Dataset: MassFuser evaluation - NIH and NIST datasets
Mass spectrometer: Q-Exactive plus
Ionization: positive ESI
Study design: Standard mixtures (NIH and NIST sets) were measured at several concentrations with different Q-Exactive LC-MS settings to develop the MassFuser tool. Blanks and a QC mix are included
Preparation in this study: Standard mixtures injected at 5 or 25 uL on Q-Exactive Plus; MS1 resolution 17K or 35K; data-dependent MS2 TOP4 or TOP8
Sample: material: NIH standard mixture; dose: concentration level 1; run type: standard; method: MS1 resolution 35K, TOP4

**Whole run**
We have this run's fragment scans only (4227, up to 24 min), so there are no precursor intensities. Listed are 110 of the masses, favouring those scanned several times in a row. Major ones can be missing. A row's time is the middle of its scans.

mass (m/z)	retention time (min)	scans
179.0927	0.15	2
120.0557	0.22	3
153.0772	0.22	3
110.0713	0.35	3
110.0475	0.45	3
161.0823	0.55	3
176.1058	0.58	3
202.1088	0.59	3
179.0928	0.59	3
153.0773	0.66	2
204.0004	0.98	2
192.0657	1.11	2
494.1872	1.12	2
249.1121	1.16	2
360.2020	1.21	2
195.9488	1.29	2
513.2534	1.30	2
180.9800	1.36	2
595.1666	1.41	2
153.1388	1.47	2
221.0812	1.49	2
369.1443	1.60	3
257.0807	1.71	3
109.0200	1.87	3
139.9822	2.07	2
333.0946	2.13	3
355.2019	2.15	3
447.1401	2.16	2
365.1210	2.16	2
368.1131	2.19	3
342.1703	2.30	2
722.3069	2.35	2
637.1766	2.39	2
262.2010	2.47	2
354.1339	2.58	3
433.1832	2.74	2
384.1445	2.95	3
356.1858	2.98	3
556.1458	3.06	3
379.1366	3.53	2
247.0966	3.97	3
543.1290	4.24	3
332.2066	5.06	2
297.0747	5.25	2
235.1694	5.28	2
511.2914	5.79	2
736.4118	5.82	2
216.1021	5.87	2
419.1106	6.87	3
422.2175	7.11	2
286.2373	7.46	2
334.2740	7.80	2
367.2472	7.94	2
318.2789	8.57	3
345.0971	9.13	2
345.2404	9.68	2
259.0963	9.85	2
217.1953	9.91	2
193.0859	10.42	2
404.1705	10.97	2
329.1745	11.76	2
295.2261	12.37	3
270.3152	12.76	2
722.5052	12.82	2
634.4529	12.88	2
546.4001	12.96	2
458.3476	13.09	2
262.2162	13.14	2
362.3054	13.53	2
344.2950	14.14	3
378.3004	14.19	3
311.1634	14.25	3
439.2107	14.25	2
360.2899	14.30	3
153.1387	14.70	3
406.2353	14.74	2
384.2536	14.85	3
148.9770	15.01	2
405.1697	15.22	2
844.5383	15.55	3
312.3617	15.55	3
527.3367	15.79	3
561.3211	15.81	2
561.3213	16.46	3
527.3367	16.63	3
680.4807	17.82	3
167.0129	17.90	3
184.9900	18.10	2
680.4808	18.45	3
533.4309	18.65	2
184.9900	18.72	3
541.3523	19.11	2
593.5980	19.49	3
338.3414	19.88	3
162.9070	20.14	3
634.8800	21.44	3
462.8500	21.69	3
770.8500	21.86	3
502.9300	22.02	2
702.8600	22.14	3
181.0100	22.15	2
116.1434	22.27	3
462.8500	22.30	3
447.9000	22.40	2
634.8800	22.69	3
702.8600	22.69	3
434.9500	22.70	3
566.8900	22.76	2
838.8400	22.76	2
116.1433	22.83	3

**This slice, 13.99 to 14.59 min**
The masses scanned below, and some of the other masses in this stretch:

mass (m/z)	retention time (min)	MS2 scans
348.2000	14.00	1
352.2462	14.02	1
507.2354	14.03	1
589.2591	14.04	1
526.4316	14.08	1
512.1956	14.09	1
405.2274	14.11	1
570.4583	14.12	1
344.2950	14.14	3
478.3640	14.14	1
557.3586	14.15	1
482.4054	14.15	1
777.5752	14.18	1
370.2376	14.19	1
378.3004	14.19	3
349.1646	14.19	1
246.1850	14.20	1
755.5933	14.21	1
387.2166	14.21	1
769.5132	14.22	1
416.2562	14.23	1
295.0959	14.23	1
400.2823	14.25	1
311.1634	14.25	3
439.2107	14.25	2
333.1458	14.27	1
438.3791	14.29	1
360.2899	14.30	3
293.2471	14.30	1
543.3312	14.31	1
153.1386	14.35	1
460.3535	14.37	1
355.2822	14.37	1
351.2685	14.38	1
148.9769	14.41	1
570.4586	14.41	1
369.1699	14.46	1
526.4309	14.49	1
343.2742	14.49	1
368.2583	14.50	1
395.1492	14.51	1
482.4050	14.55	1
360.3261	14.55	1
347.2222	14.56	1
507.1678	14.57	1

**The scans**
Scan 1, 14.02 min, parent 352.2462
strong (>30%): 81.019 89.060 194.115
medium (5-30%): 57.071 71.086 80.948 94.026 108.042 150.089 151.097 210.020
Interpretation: Likely formula C18H35NO4 ([M+Na]+, ion C18H35NNaO4+).
Candidates for C18H35NO4 [M+Na]+, with the chance of each:
CCCCCCCCC1OOC(CCCCCCCC(N)=O)O1 (in silico): 0.18
none of these: 0.82
Fragment ions:
57.071 = C4H9+
71.086 = C5H11+
94.026 = C3H5NNaO+
108.042 = C4H7NNaO+
150.089 = C7H13NNaO+
151.097 = C6H15O4+
194.115 = C9H17NNaO2+

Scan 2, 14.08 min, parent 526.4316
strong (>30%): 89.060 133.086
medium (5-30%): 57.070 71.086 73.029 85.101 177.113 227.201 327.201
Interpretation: [M+NH4]+ of C27H56O8; a weak lead is CCCCCCCCCCCCCOCCOCCOCCOCCOCCOCCOCCO or something close to it. Class: Organooxygen compounds.
Fragment ions:
57.070 = C4H9+
71.086 = C5H11+
73.029 = C3H5O2+
85.101 = C6H13+
227.201 = C14H27O2+
327.201 = C14H31O8+

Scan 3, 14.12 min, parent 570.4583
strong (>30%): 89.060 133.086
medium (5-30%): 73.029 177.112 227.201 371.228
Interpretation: Likely formula C29H60O9 ([M+NH4]+, ion C29H64NO9+). Class: Organooxygen compounds.
Candidates for C29H60O9 [M+NH4]+, with the chance of each:
CCCCCCCCCCCC(C)OCCOCCOCCOCCOCCOCCOCCOCCO: 0.26
CCCCCCCCCCCCCOCCOCCOCCOCCOCCOCCOCCOCCO: 0.14
CCCCCCCCCCC(CC)OCCOCCOCCOCCOCCOCCOCCOCCO (in silico): 0.04
CCCCCCC(CCCCCC)OCCOCCOCCOCCOCCOCCOCCOCCO (in silico): 0.03
none of these: 0.53
Fragment ions:
73.029 = C3H5O2+
89.060 = C4H9O2+
133.086 = C6H13O3+
177.112 = C8H17O4+
227.201 = C14H27O2+
371.228 = C16H35O9+

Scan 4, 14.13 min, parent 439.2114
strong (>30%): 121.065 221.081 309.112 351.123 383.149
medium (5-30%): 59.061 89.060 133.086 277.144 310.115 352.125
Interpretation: Likely formula C26H30O6 ([M+H]+, ion C26H31O6+).
Fragment ions:
121.065 = C8H9O+
221.081 = C12H13O4+
277.144 = C16H21O4+
309.112 = C19H17O4+
351.123 = C21H19O5+
383.149 = C22H23O6+

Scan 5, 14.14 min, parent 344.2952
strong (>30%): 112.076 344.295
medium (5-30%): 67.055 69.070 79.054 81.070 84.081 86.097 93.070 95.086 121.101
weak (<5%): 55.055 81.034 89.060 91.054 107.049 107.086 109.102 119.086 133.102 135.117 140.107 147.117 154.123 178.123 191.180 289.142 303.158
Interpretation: Composition C23H38NO+; not identified further. Class: Piperidines.
Fragment ions:
55.055 = C4H7+
67.055 = C5H7+
69.070 = C5H9+
79.054 = C6H7+
81.034 = C5H5O+
81.070 = C6H9+
84.081 = C5H10N+
86.097 = C5H12N+
91.054 = C7H7+
93.070 = C7H9+
95.086 = C7H11+
107.049 = C7H7O+
107.086 = C8H11+
109.102 = C8H13+
112.076 = C6H10NO+
119.086 = C9H11+
121.101 = C9H13+
133.102 = C10H13+
135.117 = C10H15+
140.107 = C8H14NO+
147.117 = C11H15+
154.123 = C9H16NO+
178.123 = C11H16NO+
191.180 = C14H23+
344.295 = precursor

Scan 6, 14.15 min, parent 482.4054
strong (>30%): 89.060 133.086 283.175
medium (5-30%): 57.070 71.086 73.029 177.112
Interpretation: Likely formula C25H52O7 ([M+NH4]+, ion C25H56NO7+). Class: Organooxygen compounds.
Candidates for C25H52O7 [M+NH4]+, with the chance of each:
CCCCCCCCCCCCCOCCOCCOCCOCCOCCOCCO: 0.28
CCCCCCCCCCCC(C)OCCOCCOCCOCCOCCOCCO (in silico): 0.06
none of these: 0.66
Fragment ions:
57.070 = C4H9+
71.086 = C5H11+
73.029 = C3H5O2+
283.175 = C12H27O7+

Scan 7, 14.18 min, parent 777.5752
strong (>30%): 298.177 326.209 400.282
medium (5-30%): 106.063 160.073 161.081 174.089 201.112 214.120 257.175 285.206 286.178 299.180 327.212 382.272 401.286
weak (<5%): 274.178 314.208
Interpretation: A weak lead: FA 18:3;O2 amide of piperidine, C23H39NO3, [2M+Na]+. This ion alone may not settle the call.
Fragment ions:
106.063 = C5H9NNa+
160.073 = C8H11NNaO+
161.081 = C7H13O4+
174.089 = C9H13NNaO+
201.112 = C10H17O4+
214.120 = C12H17NNaO+
257.175 = C14H25O4+
274.178 = C15H25NNaO2+
285.206 = C16H29O4+
286.178 = C16H25NNaO2+
298.177 = C17H25NNaO2+
314.208 = C18H29NNaO2+
326.209 = C19H29NNaO2+
382.272 = C23H37NNaO2+
400.282 = C23H39NNaO3+

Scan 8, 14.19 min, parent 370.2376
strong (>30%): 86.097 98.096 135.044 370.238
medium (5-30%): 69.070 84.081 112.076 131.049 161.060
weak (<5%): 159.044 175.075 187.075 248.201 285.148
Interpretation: Level 3: related to the [M+H]+ ion of Piperolein B, O=C(CCCCCCC=Cc1ccc2c(c1)OCO2)N1CCCCC1, with +C2H2 (+26.0157 Da). Ion C23H32NO3+, neutral C23H31NO3. Probably C2H2 more (two carbons and a double bond); the site is not known. Treat the relationship as a lead only.
Fragment ions:
69.070 = C5H9+
84.081 = C5H10N+
86.097 = C5H12N+
98.096 = C6H12N+
112.076 = C6H10NO+
131.049 = C9H7O+
135.044 = C8H7O2+
161.060 = C10H9O2+
175.075 = C11H11O2+
187.075 = C12H11O2+
248.201 = C16H26NO+
285.148 = C18H21O3+
370.238 = precursor

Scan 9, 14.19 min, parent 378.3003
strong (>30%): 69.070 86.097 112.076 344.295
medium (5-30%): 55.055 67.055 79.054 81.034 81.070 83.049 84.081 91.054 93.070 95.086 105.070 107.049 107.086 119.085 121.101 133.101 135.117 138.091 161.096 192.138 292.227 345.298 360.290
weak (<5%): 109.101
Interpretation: Appears at about the same time as scan 7, and together they fit one molecule, C23H39NO3, as [2M+Na]+ there and [M+H]+ here. That would make the ion C23H40NO3+.
Fragment ions:
55.055 = C4H7+
67.055 = C5H7+
69.070 = C5H9+
79.054 = C6H7+
81.034 = C5H5O+
81.070 = C6H9+
83.049 = C5H7O+
84.081 = C5H10N+
86.097 = C5H12N+
91.054 = C7H7+
93.070 = C7H9+
95.086 = C7H11+
105.070 = C8H9+
107.049 = C7H7O+
107.086 = C8H11+
109.101 = C8H13+
112.076 = C6H10NO+
119.085 = C9H11+
121.101 = C9H13+
133.101 = C10H13+
135.117 = C10H15+
138.091 = C8H12NO+
161.096 = C11H13O+
192.138 = C12H18NO+
292.227 = C18H30NO2+
360.290 = C23H38NO2+

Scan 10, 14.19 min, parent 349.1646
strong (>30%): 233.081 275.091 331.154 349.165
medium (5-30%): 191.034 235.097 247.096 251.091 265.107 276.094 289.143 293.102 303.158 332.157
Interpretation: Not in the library, but it fragments like 3-[5-hydroxy-7-methoxy-2,3-dimethyl-6-(3-methylbut-2-enyl)-4-oxo-2,3-dihydrochromen-8-yl]hexanoic acid (CCCC(CC(=O)O)c1c(OC)c(CC=C(C)C)c(O)c2c1OC(C)C(C)C2=O) offset by -56.0626 = -C4H8. Formula C19H24O6, [M+H]+. The scaffold is a hypothesis.
Fragment ions:
191.034 = C10H7O4+
233.081 = C13H13O4+
235.097 = C13H15O4+
247.096 = C14H15O4+
251.091 = C13H15O5+
265.107 = C14H17O5+
275.091 = C15H15O5+
289.143 = C17H21O4+
293.102 = C15H17O6+
303.158 = C18H23O4+
331.154 = C19H23O5+
349.165 = precursor

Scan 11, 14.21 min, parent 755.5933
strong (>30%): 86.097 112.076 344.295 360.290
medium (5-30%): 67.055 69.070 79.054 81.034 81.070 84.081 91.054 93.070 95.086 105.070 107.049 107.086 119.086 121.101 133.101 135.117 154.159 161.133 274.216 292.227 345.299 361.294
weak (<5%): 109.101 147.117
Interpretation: Comes out with scan 7, and the two masses fit one molecule, C23H39NO3, as [2M+Na]+ there and [2M+H]+ here. So this ion is probably C46H79N2O6+.
Fragment ions:
67.055 = C5H7+
69.070 = C5H9+
79.054 = C6H7+
81.034 = C5H5O+
81.070 = C6H9+
84.081 = C5H10N+
86.097 = C5H12N+
91.054 = C7H7+
93.070 = C7H9+
95.086 = C7H11+
105.070 = C8H9+
107.049 = C7H7O+
107.086 = C8H11+
109.101 = C8H13+
112.076 = C6H10NO+
119.086 = C9H11+
121.101 = C9H13+
133.101 = C10H13+
135.117 = C10H15+
147.117 = C11H15+
154.159 = C10H20N+
161.133 = C12H17+
274.216 = C18H28NO+
292.227 = C18H30NO2+
344.295 = C23H38NO+
360.290 = C23H38NO2+

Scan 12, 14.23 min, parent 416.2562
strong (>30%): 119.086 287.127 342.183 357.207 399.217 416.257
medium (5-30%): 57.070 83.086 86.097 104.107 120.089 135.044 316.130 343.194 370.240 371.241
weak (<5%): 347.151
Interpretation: Appears at about the same time as scan 7, and the two masses fit one molecule, C23H39NO3, as [2M+Na]+ there and [M+K]+ here. A weak lead: FA 18:3;O2 amide of piperidine, C23H39NO3, [M+K]+. This ion alone may not settle the call.
Fragment ions:
57.070 = C4H9+
83.086 = C6H11+
86.097 = C5H12N+
104.107 = C5H14NO+
119.086 = C9H11+
135.044 = C8H7O2+
287.127 = C15H22KNO2+•
342.183 = C19H29KNO2+
357.207 = C20H32KNO2+•
416.257 = precursor

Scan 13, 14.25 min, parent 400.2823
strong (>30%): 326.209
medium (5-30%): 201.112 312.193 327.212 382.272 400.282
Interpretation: Comes out with scan 7, and the two masses fit one molecule, C23H39NO3, as [2M+Na]+ there and [M+Na]+ here. A weak lead: FA 18:3;O2 amide of piperidine, C23H39NO3, [M+Na]+. This ion alone may not settle the call.
Fragment ions:
312.193 = C18H27NNaO2+
326.209 = C19H29NNaO2+
382.272 = C23H37NNaO2+
400.282 = precursor

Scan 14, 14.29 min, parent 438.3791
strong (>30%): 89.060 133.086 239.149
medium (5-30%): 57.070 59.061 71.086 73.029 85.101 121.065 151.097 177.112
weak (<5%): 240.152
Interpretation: Likely formula C23H48O6 ([M+NH4]+, ion C23H52NO6+). Class: Organooxygen compounds.
Candidates for C23H48O6 [M+NH4]+, with the chance of each:
2-[2-[2-[2-(2-tridecoxyethoxy)ethoxy]ethoxy]ethoxy]ethanol, CCCCCCCCCCCCCOCCOCCOCCOCCOCCO: 0.13
CCCCCCCCCCCC(C)OCCOCCOCCOCCOCCO (in silico): 0.08
CCCCCCCC(CCCCC)OCCOCCOCCOCCOCCO: 0.03
none of these: 0.76
Fragment ions:
57.070 = C4H9+
71.086 = C5H11+
73.029 = C3H5O2+
85.101 = C6H13+
121.065 = C8H9O+
151.097 = C6H15O4+
239.149 = C10H23O6+

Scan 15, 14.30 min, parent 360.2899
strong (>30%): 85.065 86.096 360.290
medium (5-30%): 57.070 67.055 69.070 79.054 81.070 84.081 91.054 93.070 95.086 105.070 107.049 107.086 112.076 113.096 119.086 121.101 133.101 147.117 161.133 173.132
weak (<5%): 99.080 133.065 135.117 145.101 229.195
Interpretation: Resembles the [M+H-H2O]+ spectrum of FA 20:3;O2 amide of piperidine (m/z 388.3210); the precursor differs by -C2H4. That gives C23H38NO2+. The link is tentative.
Fragment ions:
57.070 = C4H9+
67.055 = C5H7+
69.070 = C5H9+
79.054 = C6H7+
81.070 = C6H9+
84.081 = C5H10N+
85.065 = C5H9O+
86.096 = C5H12N+
91.054 = C7H7+
93.070 = C7H9+
95.086 = C7H11+
99.080 = C6H11O+
105.070 = C8H9+
107.049 = C7H7O+
107.086 = C8H11+
112.076 = C6H10NO+
113.096 = C7H13O+
119.086 = C9H11+
121.101 = C9H13+
133.065 = C9H9O+
133.101 = C10H13+
135.117 = C10H15+
145.101 = C11H13+
147.117 = C11H15+
161.133 = C12H17+
173.132 = C13H17+
229.195 = C17H25+
360.290 = precursor

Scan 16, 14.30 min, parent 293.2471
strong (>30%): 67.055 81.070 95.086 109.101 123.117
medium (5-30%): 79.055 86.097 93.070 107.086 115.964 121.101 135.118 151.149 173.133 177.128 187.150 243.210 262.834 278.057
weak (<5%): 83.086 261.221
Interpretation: Composition C19H33O2+; not identified further. Class: Fatty Acyls.
Fragment ions:
67.055 = C5H7+
79.055 = C6H7+
81.070 = C6H9+
83.086 = C6H11+
93.070 = C7H9+
95.086 = C7H11+
107.086 = C8H11+
109.101 = C8H13+
121.101 = C9H13+
123.117 = C9H15+
135.118 = C10H15+
151.149 = C11H19+
177.128 = C12H17O+
243.210 = C18H27+
261.221 = C18H29O+

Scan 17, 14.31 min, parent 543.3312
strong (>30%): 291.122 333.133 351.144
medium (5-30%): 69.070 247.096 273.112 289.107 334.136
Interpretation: Likely formula C32H46O7 ([M+H]+, ion C32H47O7+).
Fragment ions:
69.070 = C5H9+
247.096 = C14H15O4+
273.112 = C16H17O4+
289.107 = C16H17O5+
291.122 = C16H19O5+
333.133 = C18H21O6+
351.144 = C18H23O7+

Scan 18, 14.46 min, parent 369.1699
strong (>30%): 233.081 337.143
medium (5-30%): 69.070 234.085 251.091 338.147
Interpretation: Composition C22H25O5+; not identified further.
Fragment ions:
69.070 = C5H9+
233.081 = C13H13O4+
251.091 = C13H15O5+
337.143 = C21H21O4+

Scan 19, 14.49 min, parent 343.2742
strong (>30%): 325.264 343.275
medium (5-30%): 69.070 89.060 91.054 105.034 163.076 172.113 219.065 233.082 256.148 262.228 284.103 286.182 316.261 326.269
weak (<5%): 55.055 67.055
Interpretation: Losses from the precursor: H2O to 325.264. Tentative formulas, best first: C22H35N2O+, score 0.95. The first would be C22H34N2O as [M+H]+. If C22H35N2O+: peaks explained: 325.264 C22H33N2+, 172.113 C12H14N+, 105.034 C7H5O+, 91.054 C7H7+, 69.070 C5H9+, 67.055 C5H7+, 55.055 C4H7+.

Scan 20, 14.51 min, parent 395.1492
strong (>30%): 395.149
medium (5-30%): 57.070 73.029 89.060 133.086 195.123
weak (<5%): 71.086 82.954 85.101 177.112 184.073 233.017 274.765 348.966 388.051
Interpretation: Level 4: C23H23O6+.
Fragment ions:
57.070 = C4H9+
71.086 = C5H11+
73.029 = C3H5O2+
85.101 = C6H13+
395.149 = precursor

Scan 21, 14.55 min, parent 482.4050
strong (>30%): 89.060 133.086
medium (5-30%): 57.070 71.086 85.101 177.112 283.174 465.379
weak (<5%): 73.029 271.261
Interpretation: Likely formula C25H52O7 ([M+NH4]+, ion C25H56NO7+). Class: Organooxygen compounds.
Fragment ions:
57.070 = C4H9+
71.086 = C5H11+
73.029 = C3H5O2+
85.101 = C6H13+
283.174 = C12H27O7+
465.379 = C25H53O7+

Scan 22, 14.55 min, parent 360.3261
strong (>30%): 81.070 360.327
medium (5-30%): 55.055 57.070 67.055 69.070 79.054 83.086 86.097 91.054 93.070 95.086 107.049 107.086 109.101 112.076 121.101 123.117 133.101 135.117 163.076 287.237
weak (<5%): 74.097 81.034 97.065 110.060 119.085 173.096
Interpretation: A weak lead: FA 20:4 amide of isobutylamine, C24H41NO, [M+H]+.
Fragment ions:
55.055 = C4H7+
57.070 = C4H9+
67.055 = C5H7+
69.070 = C5H9+
74.097 = C4H12N+
79.054 = C6H7+
81.034 = C5H5O+
81.070 = C6H9+
83.086 = C6H11+
86.097 = C5H12N+
91.054 = C7H7+
93.070 = C7H9+
95.086 = C7H11+
97.065 = C6H9O+
107.049 = C7H7O+
107.086 = C8H11+
109.101 = C8H13+
110.060 = C6H8NO+
112.076 = C6H10NO+
119.085 = C9H11+
121.101 = C9H13+
123.117 = C9H15+
133.101 = C10H13+
135.117 = C10H15+
173.096 = C12H13O+
287.237 = C20H31O+
360.327 = precursor

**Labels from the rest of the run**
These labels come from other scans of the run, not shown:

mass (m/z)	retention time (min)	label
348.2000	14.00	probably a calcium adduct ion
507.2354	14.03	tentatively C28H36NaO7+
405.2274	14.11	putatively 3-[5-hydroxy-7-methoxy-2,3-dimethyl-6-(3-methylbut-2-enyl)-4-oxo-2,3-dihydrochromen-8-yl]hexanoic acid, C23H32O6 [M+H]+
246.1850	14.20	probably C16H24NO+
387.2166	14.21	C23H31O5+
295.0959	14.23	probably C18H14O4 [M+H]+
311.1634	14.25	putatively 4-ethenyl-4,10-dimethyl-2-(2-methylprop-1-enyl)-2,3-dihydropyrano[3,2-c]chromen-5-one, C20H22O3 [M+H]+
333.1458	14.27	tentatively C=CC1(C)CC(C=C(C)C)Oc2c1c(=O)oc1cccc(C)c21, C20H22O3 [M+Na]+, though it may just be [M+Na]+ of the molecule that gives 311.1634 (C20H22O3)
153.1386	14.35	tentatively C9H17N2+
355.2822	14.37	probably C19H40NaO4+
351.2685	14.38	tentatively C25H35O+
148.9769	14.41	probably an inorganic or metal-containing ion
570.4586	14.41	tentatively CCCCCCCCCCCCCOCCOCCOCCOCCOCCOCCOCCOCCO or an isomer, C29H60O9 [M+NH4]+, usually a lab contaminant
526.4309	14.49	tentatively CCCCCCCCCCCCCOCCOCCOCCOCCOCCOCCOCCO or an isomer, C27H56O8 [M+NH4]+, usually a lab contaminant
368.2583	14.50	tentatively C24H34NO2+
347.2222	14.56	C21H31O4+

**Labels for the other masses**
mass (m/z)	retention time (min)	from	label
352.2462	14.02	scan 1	probably C18H35NO4 [M+Na]+
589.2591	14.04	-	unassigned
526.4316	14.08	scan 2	tentatively CCCCCCCCCCCCCOCCOCCOCCOCCOCCOCCOCCO or an isomer, C27H56O8 [M+NH4]+, usually a lab contaminant
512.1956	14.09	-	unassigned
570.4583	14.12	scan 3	probably C29H60O9 [M+NH4]+, in a PEG-type series, so probably a contaminant
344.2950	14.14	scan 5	C23H38NO+
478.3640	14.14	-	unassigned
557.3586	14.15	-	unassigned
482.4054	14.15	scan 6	probably C25H52O7 [M+NH4]+, in a PEG-type series, so probably a contaminant
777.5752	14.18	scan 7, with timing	probably [2M+Na]+ of the molecule that gives 400.2823 (tentatively FA 18:3;O2 amide of piperidine)
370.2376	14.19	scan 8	probably C23H31NO3 [M+H]+
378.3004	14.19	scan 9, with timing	probably [M+H]+ of the molecule that gives 400.2823 (tentatively FA 18:3;O2 amide of piperidine)
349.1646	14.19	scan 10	probably C19H24O6 [M+H]+
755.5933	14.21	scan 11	C46H79N2O6+
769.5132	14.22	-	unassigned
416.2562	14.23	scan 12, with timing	probably [M+K]+ of the molecule that gives 400.2823 (tentatively FA 18:3;O2 amide of piperidine)
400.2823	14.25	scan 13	tentatively FA 18:3;O2 amide of piperidine, C23H39NO3 [M+Na]+
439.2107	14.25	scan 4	probably C26H30O6 [M+H]+
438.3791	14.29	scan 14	probably C23H48O6 [M+NH4]+, in a PEG-type series, so probably a contaminant
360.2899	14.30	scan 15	C23H38NO2+
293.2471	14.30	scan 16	C19H33O2+
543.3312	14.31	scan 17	probably C32H46O7 [M+H]+
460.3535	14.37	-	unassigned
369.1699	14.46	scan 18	C22H25O5+
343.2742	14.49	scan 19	unassigned
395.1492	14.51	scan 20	C23H23O6+
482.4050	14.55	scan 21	probably C25H52O7 [M+NH4]+, in a PEG-type series, so probably a contaminant
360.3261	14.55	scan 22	tentatively FA 20:4 amide of isobutylamine, C24H41NO [M+H]+
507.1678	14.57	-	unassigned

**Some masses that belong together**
- At 14.25 min, 4 masses probably come from one molecule, tentatively FA 18:3;O2 amide of piperidine (C23H39NO3): 400.2823 [M+Na]+, 378.3004 [M+H]+, 416.2562 [M+K]+ and 777.5752 [2M+Na]+.